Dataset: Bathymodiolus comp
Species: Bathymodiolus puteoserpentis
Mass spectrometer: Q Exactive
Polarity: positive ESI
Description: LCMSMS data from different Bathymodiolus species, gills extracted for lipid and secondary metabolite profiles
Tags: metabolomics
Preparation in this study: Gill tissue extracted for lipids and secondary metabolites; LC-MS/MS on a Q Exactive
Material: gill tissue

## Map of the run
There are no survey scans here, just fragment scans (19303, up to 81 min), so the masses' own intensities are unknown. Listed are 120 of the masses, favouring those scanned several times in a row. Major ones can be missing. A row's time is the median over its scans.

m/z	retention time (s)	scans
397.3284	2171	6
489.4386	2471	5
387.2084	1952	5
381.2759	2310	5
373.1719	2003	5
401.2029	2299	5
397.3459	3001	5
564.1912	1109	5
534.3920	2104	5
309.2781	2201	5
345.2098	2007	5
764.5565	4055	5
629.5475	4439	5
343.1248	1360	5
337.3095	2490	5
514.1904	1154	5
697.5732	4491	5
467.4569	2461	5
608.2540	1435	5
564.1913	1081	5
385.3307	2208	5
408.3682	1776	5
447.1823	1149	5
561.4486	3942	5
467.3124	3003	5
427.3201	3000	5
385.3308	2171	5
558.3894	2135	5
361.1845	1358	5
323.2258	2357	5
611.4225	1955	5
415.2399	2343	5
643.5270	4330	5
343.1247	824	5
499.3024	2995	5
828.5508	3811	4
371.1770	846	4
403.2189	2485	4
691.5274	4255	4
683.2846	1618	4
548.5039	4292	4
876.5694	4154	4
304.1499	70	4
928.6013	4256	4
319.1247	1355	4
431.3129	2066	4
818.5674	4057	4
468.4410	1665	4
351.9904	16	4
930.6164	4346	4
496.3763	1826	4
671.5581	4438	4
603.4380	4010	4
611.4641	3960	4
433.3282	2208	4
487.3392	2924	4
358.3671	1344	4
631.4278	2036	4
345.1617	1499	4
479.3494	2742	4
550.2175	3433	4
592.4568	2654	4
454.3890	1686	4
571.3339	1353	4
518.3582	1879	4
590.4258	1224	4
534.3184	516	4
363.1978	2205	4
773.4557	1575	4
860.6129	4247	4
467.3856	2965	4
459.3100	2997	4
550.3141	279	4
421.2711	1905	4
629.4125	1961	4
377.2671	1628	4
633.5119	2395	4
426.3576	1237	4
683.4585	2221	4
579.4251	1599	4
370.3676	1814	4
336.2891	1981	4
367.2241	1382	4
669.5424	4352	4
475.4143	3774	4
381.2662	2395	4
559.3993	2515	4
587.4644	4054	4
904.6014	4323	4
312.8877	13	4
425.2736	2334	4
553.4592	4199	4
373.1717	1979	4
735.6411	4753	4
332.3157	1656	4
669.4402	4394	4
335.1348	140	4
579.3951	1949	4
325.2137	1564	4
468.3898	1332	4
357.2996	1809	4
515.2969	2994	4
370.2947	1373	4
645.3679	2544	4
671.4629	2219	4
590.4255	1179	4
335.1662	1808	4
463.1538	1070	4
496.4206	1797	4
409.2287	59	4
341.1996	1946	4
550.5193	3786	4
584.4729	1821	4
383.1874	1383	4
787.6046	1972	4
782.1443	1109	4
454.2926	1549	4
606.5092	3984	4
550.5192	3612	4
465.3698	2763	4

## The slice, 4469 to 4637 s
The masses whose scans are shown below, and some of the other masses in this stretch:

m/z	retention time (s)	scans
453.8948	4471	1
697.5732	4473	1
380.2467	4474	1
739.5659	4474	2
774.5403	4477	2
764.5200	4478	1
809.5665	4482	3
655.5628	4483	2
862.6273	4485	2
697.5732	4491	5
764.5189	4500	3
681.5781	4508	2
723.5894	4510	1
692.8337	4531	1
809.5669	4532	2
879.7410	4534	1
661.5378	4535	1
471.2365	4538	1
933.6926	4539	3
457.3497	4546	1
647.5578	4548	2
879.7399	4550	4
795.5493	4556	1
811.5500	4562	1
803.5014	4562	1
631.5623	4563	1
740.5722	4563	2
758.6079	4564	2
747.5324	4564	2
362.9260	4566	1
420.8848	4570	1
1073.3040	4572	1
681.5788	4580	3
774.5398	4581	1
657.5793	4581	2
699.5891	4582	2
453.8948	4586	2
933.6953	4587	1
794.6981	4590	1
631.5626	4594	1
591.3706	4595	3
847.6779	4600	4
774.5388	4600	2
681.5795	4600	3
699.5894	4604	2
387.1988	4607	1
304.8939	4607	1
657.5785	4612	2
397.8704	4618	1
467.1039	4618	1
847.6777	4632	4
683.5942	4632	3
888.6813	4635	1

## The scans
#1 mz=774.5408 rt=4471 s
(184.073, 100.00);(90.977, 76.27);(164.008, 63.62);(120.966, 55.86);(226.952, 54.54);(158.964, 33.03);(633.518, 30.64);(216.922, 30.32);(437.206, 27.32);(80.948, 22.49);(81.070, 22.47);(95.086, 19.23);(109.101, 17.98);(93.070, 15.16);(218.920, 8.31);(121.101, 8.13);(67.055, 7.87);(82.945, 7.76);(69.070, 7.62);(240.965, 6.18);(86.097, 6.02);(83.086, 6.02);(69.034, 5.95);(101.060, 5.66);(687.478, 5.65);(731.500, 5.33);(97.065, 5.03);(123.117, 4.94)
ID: Tentative composition C43H78NNaO7P+.

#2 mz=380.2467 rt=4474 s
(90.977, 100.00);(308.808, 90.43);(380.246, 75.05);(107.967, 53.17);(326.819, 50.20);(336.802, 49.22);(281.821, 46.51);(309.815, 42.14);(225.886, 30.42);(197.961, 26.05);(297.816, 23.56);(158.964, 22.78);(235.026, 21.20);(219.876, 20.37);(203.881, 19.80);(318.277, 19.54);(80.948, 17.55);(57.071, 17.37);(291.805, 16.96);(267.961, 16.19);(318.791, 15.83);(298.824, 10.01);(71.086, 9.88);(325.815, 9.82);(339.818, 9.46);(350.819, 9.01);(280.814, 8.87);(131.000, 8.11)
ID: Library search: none. No formula scored well. Small ions: 71.086 C5H11+, 57.071 C4H9+.

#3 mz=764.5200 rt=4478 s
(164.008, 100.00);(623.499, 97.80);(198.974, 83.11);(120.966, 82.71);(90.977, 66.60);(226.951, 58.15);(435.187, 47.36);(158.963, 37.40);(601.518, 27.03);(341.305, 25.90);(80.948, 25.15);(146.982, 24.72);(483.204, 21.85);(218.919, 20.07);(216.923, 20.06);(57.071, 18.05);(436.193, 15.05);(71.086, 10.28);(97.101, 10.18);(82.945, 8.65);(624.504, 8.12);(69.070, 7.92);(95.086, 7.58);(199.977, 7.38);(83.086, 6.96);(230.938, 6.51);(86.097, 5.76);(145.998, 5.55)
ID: The ion is C41H76NNaO8P+.

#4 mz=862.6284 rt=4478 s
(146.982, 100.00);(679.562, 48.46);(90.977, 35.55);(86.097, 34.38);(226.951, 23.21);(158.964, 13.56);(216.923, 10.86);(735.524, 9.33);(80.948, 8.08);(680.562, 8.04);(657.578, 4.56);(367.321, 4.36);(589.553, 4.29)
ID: Tentative composition C48H90NNaO8P+.

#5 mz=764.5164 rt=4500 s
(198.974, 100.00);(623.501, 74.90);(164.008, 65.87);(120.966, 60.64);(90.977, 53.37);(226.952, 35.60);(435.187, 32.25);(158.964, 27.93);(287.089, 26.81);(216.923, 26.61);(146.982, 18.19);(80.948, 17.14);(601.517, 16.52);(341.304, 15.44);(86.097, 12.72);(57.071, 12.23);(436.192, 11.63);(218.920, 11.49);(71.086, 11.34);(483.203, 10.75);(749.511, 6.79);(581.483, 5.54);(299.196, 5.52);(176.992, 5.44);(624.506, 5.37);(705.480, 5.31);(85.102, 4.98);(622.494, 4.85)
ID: The ion is C41H76NNaO8P+.

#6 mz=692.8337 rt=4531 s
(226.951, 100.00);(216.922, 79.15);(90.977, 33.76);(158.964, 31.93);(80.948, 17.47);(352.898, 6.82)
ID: Likely inorganic or metal-containing ion.

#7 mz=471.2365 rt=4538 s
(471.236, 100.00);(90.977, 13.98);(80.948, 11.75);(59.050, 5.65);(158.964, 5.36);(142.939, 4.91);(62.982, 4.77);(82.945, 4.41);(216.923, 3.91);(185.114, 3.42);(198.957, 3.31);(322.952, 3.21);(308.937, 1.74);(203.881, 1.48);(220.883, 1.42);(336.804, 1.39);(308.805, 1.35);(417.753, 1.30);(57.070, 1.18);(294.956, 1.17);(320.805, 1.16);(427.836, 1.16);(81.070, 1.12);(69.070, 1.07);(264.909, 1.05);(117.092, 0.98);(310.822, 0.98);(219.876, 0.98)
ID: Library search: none. No formula scored well. Small ions: 117.092 C6H13O2+, 81.070 C6H9+, 69.070 C5H9+, 57.070 C4H9+.

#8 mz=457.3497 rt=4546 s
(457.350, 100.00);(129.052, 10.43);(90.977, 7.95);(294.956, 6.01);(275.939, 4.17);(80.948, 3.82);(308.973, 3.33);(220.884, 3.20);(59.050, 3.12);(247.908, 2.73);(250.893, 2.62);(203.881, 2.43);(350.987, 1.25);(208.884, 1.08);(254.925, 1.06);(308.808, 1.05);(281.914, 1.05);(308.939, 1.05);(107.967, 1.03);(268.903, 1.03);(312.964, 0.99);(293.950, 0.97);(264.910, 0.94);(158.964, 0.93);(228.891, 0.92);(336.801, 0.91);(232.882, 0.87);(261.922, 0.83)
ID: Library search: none. No formula scored well. Small ions: 59.050 C3H7O+.

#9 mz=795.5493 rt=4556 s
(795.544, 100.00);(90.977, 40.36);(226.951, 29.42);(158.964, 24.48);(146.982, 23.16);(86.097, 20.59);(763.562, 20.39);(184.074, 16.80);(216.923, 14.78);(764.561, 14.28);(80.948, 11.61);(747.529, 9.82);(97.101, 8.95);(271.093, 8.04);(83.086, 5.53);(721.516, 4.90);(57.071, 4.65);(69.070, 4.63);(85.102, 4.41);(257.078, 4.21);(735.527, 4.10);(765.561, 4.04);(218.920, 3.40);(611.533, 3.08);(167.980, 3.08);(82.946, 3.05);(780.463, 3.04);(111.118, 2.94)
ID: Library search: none. No formula scored well. Small ions: 97.101 C7H13+, 86.097 C5H12N+, 83.086 C6H11+, 69.070 C5H9+, 57.071 C4H9+.

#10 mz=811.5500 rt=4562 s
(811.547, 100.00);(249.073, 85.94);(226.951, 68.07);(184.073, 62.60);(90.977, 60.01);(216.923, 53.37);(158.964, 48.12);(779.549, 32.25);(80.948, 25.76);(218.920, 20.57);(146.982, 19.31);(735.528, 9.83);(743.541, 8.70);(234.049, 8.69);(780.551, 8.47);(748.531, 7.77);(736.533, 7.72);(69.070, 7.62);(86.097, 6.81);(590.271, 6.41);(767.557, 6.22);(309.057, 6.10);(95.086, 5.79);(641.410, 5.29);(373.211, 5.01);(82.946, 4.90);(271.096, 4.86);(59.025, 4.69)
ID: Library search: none. No formula scored well. Small ions: 95.086 C7H11+, 86.097 C5H12N+, 69.070 C5H9+.

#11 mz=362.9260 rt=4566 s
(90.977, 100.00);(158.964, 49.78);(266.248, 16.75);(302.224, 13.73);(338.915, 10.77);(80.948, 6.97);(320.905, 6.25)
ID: Likely salt cluster ion.

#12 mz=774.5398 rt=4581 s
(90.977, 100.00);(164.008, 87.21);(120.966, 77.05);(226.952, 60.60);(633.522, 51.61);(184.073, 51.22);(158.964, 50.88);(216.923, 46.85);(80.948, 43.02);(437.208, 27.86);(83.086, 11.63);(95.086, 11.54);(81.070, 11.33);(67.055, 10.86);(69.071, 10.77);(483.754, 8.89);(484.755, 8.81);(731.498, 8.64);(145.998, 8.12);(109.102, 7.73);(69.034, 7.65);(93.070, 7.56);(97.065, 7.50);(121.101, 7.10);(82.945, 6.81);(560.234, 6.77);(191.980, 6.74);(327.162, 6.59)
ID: Tentative composition C43H78NNaO7P+. Much of the strong signal is not assigned to this ion.

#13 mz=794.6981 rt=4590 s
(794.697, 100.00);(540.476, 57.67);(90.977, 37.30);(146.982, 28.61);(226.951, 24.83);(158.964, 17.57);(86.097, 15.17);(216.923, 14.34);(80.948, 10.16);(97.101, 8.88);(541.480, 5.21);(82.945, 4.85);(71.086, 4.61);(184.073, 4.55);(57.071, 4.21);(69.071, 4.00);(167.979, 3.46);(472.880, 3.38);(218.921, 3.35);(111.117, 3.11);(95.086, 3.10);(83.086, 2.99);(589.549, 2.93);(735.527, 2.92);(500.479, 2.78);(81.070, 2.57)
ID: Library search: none. No formula scored well. Small ions: 97.101 C7H13+, 86.097 C5H12N+, 71.086 C5H11+, 69.071 C5H9+, 57.071 C4H9+.

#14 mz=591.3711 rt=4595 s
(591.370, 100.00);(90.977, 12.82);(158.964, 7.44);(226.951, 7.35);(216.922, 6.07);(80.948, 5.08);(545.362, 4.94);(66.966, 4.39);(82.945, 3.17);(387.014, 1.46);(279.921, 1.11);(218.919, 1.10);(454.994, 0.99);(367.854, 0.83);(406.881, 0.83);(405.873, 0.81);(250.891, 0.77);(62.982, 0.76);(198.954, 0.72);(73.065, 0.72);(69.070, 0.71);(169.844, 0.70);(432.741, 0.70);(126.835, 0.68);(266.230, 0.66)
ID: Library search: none. No formula scored well. Small ions: 73.065 C4H9O+, 69.070 C5H9+.

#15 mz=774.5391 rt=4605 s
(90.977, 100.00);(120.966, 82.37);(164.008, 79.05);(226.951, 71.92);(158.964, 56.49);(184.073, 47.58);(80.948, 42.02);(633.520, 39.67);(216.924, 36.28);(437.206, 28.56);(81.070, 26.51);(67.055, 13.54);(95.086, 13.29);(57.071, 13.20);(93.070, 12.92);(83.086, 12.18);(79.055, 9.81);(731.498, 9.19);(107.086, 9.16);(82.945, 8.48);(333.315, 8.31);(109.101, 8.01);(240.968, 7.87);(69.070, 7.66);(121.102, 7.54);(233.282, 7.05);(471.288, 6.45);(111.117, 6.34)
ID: Tentative composition C43H78NNaO7P+. Much of the strong signal is not assigned to this ion.

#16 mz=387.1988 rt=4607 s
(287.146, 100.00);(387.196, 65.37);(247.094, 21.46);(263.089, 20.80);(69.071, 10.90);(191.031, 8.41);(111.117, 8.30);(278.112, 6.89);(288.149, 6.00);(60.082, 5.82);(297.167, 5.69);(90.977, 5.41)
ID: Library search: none. No formula scored well. Small ions: 111.117 C8H15+, 69.071 C5H9+.

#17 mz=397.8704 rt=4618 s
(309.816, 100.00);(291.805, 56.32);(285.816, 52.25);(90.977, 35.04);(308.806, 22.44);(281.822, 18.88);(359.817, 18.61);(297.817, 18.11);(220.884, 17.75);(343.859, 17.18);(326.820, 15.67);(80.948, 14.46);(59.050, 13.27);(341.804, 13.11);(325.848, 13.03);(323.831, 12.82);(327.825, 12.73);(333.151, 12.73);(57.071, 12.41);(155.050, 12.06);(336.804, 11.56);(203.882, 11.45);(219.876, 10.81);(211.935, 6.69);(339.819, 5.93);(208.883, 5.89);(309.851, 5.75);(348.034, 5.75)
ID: Likely inorganic or metal-containing ion.

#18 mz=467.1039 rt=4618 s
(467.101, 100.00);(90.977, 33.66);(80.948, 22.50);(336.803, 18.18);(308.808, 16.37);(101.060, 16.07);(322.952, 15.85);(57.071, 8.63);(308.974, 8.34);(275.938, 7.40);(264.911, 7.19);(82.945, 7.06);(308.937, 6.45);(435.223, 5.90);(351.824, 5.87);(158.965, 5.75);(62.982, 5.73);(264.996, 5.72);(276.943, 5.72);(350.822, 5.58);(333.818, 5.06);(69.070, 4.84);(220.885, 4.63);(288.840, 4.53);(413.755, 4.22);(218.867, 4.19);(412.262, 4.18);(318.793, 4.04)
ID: Likely inorganic or metal-containing ion.

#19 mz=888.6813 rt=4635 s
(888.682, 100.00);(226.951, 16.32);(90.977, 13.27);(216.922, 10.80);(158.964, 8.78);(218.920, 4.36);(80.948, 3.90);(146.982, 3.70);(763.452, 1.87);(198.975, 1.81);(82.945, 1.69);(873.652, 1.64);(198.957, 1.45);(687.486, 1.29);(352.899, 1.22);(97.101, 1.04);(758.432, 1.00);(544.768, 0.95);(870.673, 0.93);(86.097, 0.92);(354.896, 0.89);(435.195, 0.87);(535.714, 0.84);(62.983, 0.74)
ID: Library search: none. No formula scored well. Small ions: 97.101 C7H13+, 86.097 C5H12N+.

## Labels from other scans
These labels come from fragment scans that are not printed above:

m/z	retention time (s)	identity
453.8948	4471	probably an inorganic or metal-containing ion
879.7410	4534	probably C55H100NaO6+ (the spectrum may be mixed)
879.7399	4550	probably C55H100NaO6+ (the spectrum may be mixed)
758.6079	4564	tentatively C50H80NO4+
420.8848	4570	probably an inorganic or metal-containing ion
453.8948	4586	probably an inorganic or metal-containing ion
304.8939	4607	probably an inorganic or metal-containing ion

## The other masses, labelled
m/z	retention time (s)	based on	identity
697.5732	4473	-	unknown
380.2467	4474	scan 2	unknown
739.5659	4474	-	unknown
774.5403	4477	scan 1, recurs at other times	tentatively C43H78NNaO7P+ (perhaps background, or a peak's tail)
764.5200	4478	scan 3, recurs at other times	probably C41H76NNaO8P+ (perhaps background, or a peak's tail)
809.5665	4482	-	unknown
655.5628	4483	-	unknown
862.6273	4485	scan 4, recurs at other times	tentatively C48H90NNaO8P+ (perhaps background, or a peak's tail)
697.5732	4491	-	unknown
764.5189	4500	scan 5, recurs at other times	probably C41H76NNaO8P+ (perhaps background, or a peak's tail)
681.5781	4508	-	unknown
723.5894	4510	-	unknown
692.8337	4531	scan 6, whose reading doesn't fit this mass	unknown
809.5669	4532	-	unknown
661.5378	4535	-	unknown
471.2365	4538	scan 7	unknown
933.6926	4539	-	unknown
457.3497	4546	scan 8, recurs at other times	unknown (perhaps background, or a peak's tail)
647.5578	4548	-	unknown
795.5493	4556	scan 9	unknown
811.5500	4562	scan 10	unknown
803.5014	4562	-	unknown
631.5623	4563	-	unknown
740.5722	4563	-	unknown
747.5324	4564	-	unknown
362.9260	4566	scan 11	probably a salt cluster ion
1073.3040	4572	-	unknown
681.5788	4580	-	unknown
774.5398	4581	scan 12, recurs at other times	tentatively C43H78NNaO7P+ (the spectrum may be mixed) (perhaps background, or a peak's tail)
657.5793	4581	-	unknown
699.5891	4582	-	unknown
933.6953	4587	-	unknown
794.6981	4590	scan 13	unknown
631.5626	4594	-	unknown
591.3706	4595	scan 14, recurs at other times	unknown (perhaps background, or a peak's tail)
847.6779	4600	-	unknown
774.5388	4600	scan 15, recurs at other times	tentatively C43H78NNaO7P+ (the spectrum may be mixed) (perhaps background, or a peak's tail)
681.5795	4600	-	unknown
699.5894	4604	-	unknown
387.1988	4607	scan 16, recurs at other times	unknown (perhaps background, or a peak's tail)
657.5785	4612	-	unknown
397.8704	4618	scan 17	probably an inorganic or metal-containing ion
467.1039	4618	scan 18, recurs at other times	probably an inorganic or metal-containing ion (perhaps background, or a peak's tail)
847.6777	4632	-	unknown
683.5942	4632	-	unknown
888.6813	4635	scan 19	unknown